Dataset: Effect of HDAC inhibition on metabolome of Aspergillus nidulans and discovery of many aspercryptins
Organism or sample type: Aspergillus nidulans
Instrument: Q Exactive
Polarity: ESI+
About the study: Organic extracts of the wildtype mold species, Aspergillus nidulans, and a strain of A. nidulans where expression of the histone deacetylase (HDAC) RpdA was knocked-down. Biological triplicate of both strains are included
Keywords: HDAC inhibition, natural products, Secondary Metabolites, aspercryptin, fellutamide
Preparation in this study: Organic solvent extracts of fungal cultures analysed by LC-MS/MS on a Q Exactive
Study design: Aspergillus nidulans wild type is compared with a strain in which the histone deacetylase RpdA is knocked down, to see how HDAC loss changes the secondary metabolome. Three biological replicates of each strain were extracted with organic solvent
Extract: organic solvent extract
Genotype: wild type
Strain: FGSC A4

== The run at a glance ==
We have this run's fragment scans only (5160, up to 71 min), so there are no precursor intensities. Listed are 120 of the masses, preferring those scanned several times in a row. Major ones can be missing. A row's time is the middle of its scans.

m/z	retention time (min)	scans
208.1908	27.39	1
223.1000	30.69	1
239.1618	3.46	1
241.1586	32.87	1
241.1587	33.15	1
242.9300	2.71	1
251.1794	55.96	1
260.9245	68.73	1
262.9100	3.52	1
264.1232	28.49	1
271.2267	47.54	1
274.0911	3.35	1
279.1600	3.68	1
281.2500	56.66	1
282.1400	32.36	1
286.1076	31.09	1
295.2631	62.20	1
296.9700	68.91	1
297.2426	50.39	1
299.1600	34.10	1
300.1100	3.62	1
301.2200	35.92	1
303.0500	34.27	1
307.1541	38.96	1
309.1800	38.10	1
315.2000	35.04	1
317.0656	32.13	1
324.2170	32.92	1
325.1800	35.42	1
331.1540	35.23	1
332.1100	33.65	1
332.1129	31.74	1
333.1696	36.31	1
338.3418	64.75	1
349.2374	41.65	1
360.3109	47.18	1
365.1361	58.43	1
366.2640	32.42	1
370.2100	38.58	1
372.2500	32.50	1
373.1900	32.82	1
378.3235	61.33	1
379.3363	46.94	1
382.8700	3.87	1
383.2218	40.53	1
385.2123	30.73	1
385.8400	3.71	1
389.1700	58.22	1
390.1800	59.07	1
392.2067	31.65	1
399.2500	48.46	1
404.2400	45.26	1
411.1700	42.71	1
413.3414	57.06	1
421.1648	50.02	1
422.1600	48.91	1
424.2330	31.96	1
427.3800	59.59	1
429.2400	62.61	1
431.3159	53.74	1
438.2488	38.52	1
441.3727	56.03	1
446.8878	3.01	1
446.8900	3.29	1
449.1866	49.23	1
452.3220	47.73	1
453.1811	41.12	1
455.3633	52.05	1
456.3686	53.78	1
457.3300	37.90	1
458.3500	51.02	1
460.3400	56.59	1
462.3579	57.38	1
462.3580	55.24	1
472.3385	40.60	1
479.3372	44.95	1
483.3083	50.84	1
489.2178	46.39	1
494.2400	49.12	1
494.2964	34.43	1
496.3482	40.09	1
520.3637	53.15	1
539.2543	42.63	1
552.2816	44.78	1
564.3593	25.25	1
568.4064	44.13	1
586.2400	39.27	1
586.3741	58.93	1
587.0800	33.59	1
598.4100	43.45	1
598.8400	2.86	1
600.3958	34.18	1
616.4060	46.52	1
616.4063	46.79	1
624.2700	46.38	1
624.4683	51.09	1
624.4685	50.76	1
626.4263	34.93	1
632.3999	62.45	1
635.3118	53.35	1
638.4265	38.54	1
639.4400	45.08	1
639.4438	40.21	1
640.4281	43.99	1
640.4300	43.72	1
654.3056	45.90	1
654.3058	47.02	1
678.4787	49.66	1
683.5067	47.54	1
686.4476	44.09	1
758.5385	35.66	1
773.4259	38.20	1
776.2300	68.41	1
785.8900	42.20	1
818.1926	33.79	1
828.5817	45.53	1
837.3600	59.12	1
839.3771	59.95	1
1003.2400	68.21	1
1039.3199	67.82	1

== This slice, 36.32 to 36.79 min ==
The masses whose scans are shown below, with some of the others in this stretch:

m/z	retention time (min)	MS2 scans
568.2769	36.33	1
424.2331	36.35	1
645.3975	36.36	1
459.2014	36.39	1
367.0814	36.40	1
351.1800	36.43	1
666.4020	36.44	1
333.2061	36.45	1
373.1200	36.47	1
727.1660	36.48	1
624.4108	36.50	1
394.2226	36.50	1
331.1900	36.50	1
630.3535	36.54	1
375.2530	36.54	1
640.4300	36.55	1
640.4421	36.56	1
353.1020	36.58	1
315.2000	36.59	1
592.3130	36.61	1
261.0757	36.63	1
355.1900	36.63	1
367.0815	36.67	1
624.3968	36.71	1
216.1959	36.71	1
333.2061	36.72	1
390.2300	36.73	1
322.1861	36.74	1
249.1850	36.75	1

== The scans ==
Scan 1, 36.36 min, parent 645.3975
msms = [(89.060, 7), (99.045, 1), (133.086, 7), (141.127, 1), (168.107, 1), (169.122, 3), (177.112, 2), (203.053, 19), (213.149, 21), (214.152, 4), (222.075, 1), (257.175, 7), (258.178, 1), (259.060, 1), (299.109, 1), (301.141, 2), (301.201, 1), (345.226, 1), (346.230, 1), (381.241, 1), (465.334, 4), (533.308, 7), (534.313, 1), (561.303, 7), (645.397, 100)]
Ion C35H58NaO9+, likely [M+Na]+ of C35H58O9; structure open. (p = 0.97).
Fragment ions: 645.397 = C35H58NaO9+ (precursor); 561.303 = C29H46NaO9+; 533.308 = C28H46NaO8+; 465.334 = C29H46NaO3+; 301.201 = C16H29O5+; 301.141 = C16H22NaO4+; 259.060 = C14H11O5+; 257.175 = C14H25O4+; 213.149 = C12H21O3+; 203.053 = C6H12NaO6+; 169.122 = C10H17O2+; 99.045 = C5H7O2+

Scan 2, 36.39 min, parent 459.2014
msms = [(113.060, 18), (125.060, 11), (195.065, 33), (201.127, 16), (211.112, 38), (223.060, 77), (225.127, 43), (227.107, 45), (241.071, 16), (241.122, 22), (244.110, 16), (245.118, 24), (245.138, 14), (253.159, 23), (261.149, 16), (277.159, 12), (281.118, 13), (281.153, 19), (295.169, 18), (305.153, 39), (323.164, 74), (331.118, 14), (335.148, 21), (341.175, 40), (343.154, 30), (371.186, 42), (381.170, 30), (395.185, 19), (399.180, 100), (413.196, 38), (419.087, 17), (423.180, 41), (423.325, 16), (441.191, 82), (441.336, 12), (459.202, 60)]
Ion formula C25H31O8+; adduct and structure open. (p = 1.00).
Fragment ions: 459.202 = C25H31O8+ (precursor); 441.191 = C25H29O7+; 423.180 = C25H27O6+; 413.196 = C24H29O6+; 399.180 = C23H27O6+; 395.185 = C24H27O5+; 381.170 = C23H25O5+; 371.186 = C22H27O5+; 343.154 = C20H23O5+; 341.175 = C21H25O4+; 331.118 = C18H19O6+; 323.164 = C21H23O3+; 305.153 = C21H21O2+; 295.169 = C20H23O2+; 281.153 = C19H21O2+; 281.118 = C18H17O3+; 277.159 = C20H21O+; 261.149 = C16H21O3+; 253.159 = C18H21O+; 245.138 = C12H21O5+; 245.118 = C15H17O3+; 244.110 = C15H16O3+•; 241.122 = C16H17O2+; 241.071 = C11H13O6+; 227.107 = C15H15O2+; 225.127 = C16H17O+; 223.060 = C11H11O5+; 211.112 = C15H15O+; 201.127 = C14H17O+; 195.065 = C10H11O4+; 125.060 = C7H9O2+; 113.060 = C6H9O2+

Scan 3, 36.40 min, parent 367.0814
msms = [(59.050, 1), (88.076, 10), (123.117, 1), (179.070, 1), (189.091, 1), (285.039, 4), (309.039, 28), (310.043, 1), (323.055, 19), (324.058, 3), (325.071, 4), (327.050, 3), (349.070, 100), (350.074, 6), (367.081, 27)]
Ion C20H15O7+, likely [M+H]+ of C20H14O7; structure open. (p = 0.80).
Fragment ions: 367.081 = C20H15O7+ (precursor); 349.070 = C20H13O6+; 325.071 = C18H13O6+; 323.055 = C18H11O6+; 309.039 = C17H9O6+; 285.039 = C15H9O6+
Structure candidates for C20H14O7 [M+H]+, most likely first: CC12CC=CC(O1)c1c(cc3c(c1O)C(=O)c1c(O)cc(O)cc1C3=O)O2, p=0.20; other, p=0.80

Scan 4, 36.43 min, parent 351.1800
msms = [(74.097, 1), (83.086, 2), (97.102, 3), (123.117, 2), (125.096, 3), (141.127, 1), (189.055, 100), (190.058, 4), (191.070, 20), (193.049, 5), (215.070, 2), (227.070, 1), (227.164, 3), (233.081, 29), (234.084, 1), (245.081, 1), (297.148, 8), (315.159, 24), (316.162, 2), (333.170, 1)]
Ion C19H27O6+, likely [M+H]+ of C19H26O6; structure open. (p = 0.81).
Fragment ions: 315.159 = C19H23O4+; 297.148 = C19H21O3+; 233.081 = C13H13O4+; 193.049 = C10H9O4+; 191.070 = C11H11O3+; 189.055 = C11H9O3+

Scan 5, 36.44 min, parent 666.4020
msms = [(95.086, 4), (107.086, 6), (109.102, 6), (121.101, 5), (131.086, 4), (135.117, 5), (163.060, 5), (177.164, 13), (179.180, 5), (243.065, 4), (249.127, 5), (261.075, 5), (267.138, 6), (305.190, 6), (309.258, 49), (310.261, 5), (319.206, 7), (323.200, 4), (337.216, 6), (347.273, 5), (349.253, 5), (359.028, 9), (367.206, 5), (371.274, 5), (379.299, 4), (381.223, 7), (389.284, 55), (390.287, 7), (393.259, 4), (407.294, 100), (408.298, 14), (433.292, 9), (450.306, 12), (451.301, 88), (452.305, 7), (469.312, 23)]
Tentative composition C30H61NNaO13+. Another ion of the same compound would help confirm this.

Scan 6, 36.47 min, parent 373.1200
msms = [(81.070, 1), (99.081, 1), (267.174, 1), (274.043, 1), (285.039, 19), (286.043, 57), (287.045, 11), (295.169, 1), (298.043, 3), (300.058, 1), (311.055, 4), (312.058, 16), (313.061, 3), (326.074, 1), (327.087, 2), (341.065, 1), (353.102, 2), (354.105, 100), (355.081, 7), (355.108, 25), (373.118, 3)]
Tentative composition C20H19O7+. What was isolated is the M+2 isotope of that ion.

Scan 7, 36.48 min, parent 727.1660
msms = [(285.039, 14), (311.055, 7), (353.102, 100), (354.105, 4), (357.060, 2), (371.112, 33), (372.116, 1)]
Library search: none. Candidate ion formulas, none certain: C38H31O15+, score 0.53; C31H36O18P+, score 0.31. The first would be C38H30O15 as [M+H]+. Assuming C38H31O15+: peaks explained: 371.112 C20H19O7+, 353.102 C20H17O6+, 311.055 C17H11O6+, 285.039 C15H9O6+.

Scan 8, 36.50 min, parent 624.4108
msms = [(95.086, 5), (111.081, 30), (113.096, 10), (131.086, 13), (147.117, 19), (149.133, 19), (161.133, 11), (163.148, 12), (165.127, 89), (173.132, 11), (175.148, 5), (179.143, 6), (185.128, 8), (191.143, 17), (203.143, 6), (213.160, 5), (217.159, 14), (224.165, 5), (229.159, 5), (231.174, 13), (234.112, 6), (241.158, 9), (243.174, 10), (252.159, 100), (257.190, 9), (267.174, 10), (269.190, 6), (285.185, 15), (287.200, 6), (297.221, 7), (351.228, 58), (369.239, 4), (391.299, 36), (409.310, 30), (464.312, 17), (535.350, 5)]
Tentative composition C34H58NO9+. (p = 0.65).
Fragment ions: 297.221 = C21H29O+; 285.185 = C19H25O2+; 269.190 = C19H25O+; 267.174 = C19H23O+; 257.190 = C18H25O+; 252.159 = C14H22NO3+; 243.174 = C17H23O+; 241.158 = C17H21O+; 234.112 = C13H16NO3+; 231.174 = C16H23O+; 229.159 = C16H21O+; 224.165 = C13H22NO2+; 217.159 = C15H21O+; 203.143 = C14H19O+; 191.143 = C13H19O+; 179.143 = C12H19O+; 175.148 = C13H19+; 173.132 = C13H17+; 165.127 = C11H17O+; 163.148 = C12H19+; 161.133 = C12H17+; 149.133 = C11H17+; 147.117 = C11H15+; 131.086 = C10H11+; 113.096 = C7H13O+; 111.081 = C7H11O+; 95.086 = C7H11+

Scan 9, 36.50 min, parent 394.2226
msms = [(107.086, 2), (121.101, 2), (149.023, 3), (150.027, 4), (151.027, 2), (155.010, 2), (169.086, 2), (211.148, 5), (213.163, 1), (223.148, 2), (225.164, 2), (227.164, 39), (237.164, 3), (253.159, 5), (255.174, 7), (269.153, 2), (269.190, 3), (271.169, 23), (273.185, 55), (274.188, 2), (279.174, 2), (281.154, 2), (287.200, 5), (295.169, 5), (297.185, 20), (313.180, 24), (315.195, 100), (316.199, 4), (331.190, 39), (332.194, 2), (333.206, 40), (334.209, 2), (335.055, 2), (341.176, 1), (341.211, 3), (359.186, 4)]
Ion C21H32NO6+, likely [M+NH4]+ of C21H28O6; structure open. (p = 0.96).
Fragment ions: 359.186 = C21H27O5+; 333.206 = C20H29O4+; 331.190 = C20H27O4+; 315.195 = C20H27O3+; 313.180 = C20H25O3+; 297.185 = C20H25O2+; 295.169 = C20H23O2+; 287.200 = C19H27O2+; 273.185 = C18H25O2+; 271.169 = C18H23O2+; 255.174 = C18H23O+; 253.159 = C18H21O+; 227.164 = C13H23O3+; 211.148 = C16H19+

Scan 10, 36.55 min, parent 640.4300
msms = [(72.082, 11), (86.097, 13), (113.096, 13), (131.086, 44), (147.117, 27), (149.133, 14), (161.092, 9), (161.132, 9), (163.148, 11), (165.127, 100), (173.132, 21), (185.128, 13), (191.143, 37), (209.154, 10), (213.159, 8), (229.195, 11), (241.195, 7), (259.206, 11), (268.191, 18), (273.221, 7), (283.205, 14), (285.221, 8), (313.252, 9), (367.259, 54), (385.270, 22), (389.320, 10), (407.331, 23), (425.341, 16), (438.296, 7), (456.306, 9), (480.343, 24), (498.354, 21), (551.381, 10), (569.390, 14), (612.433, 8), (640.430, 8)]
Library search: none. Formula: undetermined. Low-mass fragments fit 173.132 C13H17+, 163.148 C12H19+, 161.132 C12H17+, 161.092 C6H13N2O3+, 149.133 C11H17+, 147.117 C11H15+, 131.086 C10H11+, 113.096 C7H13O+, 86.097 C5H12N+, 72.082 C4H10N+.

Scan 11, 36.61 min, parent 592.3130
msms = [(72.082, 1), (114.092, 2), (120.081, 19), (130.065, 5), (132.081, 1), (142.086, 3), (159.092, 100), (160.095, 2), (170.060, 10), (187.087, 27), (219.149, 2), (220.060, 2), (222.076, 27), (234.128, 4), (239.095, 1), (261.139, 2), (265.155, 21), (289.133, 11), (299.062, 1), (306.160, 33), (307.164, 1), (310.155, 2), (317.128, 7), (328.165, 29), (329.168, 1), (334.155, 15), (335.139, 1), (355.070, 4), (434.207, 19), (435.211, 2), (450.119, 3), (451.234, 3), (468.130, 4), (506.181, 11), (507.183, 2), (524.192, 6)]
Ion C32H42N5O6+, likely [M+H]+ of C32H41N5O6; structure open. (p = 1.00). Class: Polypeptides.
Fragment ions: 434.207 = C25H28N3O4+; 334.155 = C20H20N3O2+; 328.165 = C18H22N3O3+; 306.160 = C19H20N3O+; 289.133 = C19H17N2O+; 265.155 = C14H21N2O3+; 222.076 = C11H12NO4+; 187.087 = C11H11N2O+; 170.060 = C11H8NO+; 159.092 = C10H11N2+; 130.065 = C9H8N+; 120.081 = C8H10N+

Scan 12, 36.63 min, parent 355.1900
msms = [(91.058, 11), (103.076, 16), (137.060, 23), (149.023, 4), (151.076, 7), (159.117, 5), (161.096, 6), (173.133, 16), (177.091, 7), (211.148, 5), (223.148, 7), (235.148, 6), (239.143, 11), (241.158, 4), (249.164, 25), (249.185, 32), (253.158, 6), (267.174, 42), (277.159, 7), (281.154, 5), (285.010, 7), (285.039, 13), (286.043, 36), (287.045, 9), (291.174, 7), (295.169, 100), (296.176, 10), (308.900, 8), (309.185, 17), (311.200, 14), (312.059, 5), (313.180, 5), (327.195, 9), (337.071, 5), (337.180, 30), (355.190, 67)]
Ion formula C22H27O4+; adduct and structure open. (p = 1.00).
Fragment ions: 355.190 = C22H27O4+ (precursor); 337.180 = C22H25O3+; 327.195 = C21H27O3+; 313.180 = C20H25O3+; 311.200 = C21H27O2+; 309.185 = C21H25O2+; 295.169 = C20H23O2+; 291.174 = C21H23O+; 281.154 = C19H21O2+; 277.159 = C20H21O+; 267.174 = C19H23O+; 249.164 = C19H21+; 241.158 = C17H21O+; 239.143 = C17H19O+; 235.148 = C18H19+; 223.148 = C17H19+; 211.148 = C16H19+; 177.091 = C11H13O2+; 173.133 = C13H17+; 161.096 = C11H13O+; 159.117 = C12H15+; 151.076 = C9H11O2+; 149.023 = C8H5O3+; 137.060 = C8H9O2+; 103.076 = C5H11O2+
Structure candidates, most likely first: CC(=O)C12CCC(C)=CCC13CCC2C(C)(C=CC=C(C)C(=O)O)OC3=O as [M+H-H2O]+, p=0.05; CC12CCC(=O)C=C1C=CC1C3CCC4(CCC(=O)O4)C3(C)CC3OC312 as [M+H]+, p=0.05; other, p=0.90

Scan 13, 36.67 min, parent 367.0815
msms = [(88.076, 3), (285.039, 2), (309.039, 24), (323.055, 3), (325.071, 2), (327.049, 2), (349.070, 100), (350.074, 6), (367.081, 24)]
Ion C20H15O7+, likely [M+H]+ of C20H14O7; structure open. (p = 0.80).
Fragment ions: 367.081 = C20H15O7+ (precursor); 349.070 = C20H13O6+; 309.039 = C17H9O6+
Structure candidates for C20H14O7 [M+H]+, most likely first: CC12CC=CC(O1)c1c(cc3c(c1O)C(=O)c1c(O)cc(O)cc1C3=O)O2, p=0.20; other, p=0.80

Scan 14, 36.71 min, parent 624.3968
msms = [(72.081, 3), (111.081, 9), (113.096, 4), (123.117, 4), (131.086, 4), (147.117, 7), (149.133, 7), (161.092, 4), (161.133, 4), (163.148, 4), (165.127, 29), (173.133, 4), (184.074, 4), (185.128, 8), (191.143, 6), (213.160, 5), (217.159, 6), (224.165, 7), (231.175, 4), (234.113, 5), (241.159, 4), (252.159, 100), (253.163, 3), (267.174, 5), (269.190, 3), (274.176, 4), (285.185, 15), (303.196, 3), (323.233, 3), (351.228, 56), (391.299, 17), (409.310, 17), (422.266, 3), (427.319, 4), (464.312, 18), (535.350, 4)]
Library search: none. Formula: undetermined. Low-mass fragments fit 149.133 C11H17+, 147.117 C11H15+, 111.081 C7H11O+.

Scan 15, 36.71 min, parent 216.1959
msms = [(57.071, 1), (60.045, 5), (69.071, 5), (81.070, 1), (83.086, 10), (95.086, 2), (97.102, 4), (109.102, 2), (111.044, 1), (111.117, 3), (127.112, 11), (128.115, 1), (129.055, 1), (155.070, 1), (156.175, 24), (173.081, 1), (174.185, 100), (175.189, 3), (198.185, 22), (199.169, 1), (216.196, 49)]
Ion formula C12H26NO2+; adduct and structure open. (p = 1.00).
Fragment ions: 216.196 = C12H26NO2+ (precursor); 198.185 = C12H24NO+; 174.185 = C10H24NO+; 156.175 = C10H22N+; 127.112 = C8H15O+; 83.086 = C6H11+; 69.071 = C5H9+; 60.045 = C2H6NO+

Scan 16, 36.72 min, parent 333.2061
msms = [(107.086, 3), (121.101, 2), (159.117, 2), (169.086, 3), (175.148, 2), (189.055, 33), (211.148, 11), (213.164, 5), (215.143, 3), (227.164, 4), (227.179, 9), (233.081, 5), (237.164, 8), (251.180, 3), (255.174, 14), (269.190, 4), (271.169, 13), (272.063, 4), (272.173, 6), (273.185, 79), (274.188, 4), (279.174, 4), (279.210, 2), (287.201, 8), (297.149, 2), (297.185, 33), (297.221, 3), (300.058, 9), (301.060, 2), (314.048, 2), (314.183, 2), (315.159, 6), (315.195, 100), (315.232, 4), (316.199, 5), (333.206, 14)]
Ion formula C20H29O4+; adduct and structure open. (p = 1.00).
Fragment ions: 333.206 = C20H29O4+ (precursor); 315.195 = C20H27O3+; 297.185 = C20H25O2+; 287.201 = C19H27O2+; 273.185 = C18H25O2+; 271.169 = C18H23O2+; 255.174 = C18H23O+; 237.164 = C18H21+; 233.081 = C13H13O4+; 227.179 = C17H23+; 213.164 = C16H21+; 211.148 = C16H19+; 189.055 = C11H9O3+

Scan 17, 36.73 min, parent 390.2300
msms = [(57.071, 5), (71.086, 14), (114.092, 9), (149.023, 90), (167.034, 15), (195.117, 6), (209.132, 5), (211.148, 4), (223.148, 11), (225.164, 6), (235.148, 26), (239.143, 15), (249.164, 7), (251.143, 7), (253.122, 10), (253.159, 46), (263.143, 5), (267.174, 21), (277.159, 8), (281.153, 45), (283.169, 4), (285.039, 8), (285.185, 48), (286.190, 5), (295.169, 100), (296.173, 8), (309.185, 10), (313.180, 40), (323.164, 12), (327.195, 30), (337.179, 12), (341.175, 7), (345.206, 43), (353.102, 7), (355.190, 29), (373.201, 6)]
Ion C22H32NO5+, likely [M+NH4]+ of C22H28O5; structure open. (p = 0.90). Class: Prenol lipids.
Fragment ions: 373.201 = C22H29O5+; 355.190 = C22H27O4+; 345.206 = C21H29O4+; 341.175 = C21H25O4+; 337.179 = C22H25O3+; 327.195 = C21H27O3+; 323.164 = C21H23O3+; 313.180 = C20H25O3+; 309.185 = C21H25O2+; 295.169 = C20H23O2+; 285.185 = C19H25O2+; 283.169 = C19H23O2+; 281.153 = C19H21O2+; 277.159 = C20H21O+; 267.174 = C19H23O+; 263.143 = C19H19O+; 253.159 = C18H21O+; 249.164 = C19H21+; 239.143 = C17H19O+; 225.164 = C17H21+; 223.148 = C17H19+; 211.148 = C16H19+; 209.132 = C16H17+; 195.117 = C15H15+; 167.034 = C8H7O4+; 149.023 = C8H5O3+; 71.086 = C5H11+; 57.071 = C4H9+

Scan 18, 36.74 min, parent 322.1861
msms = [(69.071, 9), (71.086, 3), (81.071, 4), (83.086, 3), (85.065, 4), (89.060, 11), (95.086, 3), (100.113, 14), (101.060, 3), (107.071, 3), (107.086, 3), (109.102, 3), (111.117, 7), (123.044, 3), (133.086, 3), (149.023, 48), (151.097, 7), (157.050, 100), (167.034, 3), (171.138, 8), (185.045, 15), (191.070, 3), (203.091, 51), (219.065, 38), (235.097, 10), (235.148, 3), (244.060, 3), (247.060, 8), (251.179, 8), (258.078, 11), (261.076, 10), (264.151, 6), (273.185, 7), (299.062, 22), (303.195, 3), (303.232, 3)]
Ion C14H28NO7+, likely [M+NH4]+ of C14H24O7; structure open. (p = 0.92).
Fragment ions: 203.091 = C9H15O5+; 171.138 = C10H19O2+; 157.050 = C7H9O4+; 151.097 = C6H15O4+; 149.023 = C8H5O3+; 111.117 = C8H15+; 89.060 = C4H9O2+; 69.071 = C5H9+

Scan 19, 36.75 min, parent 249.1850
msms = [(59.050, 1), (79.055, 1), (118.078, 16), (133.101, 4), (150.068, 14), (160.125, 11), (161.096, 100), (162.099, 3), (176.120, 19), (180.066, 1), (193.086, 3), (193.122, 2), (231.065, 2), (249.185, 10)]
Ion formula C16H25O2+; adduct and structure open. (p = 0.98).
Fragment ions: 249.185 = C16H25O2+ (precursor); 176.120 = C12H16O+•; 161.096 = C11H13O+; 160.125 = C12H16+•; 150.068 = C9H10O2+•; 118.078 = C9H10+•

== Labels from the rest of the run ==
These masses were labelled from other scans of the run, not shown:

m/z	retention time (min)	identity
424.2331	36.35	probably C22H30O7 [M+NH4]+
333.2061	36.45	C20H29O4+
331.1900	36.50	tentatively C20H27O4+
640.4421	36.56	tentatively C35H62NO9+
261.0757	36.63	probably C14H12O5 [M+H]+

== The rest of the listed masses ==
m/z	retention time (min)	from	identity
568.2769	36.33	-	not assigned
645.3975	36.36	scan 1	probably C35H58O9 [M+Na]+
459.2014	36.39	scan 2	C25H31O8+
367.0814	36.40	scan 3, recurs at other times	probably C20H14O7 [M+H]+ (perhaps background, or a peak's tail)
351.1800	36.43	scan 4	probably C19H26O6 [M+H]+
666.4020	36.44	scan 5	tentatively C30H61NNaO13+
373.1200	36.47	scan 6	perhaps an isotope peak of C20H19O7+
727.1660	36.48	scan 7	not assigned
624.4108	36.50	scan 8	tentatively C34H58NO9+
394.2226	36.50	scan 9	probably C21H28O6 [M+NH4]+
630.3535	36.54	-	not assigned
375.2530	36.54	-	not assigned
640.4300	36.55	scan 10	not assigned
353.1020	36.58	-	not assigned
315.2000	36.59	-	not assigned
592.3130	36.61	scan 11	probably C32H41N5O6 [M+H]+
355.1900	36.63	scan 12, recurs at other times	C22H27O4+ (perhaps background, or a peak's tail)
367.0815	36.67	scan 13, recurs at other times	probably C20H14O7 [M+H]+ (perhaps background, or a peak's tail)
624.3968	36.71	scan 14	not assigned
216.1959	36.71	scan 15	C12H26NO2+
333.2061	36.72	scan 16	C20H29O4+
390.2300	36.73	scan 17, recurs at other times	probably C22H28O5 [M+NH4]+ (perhaps background, or a peak's tail)
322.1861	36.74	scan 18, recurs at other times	probably C14H24O7 [M+NH4]+ (perhaps background, or a peak's tail)
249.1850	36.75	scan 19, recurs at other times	C16H25O2+ (perhaps background, or a peak's tail)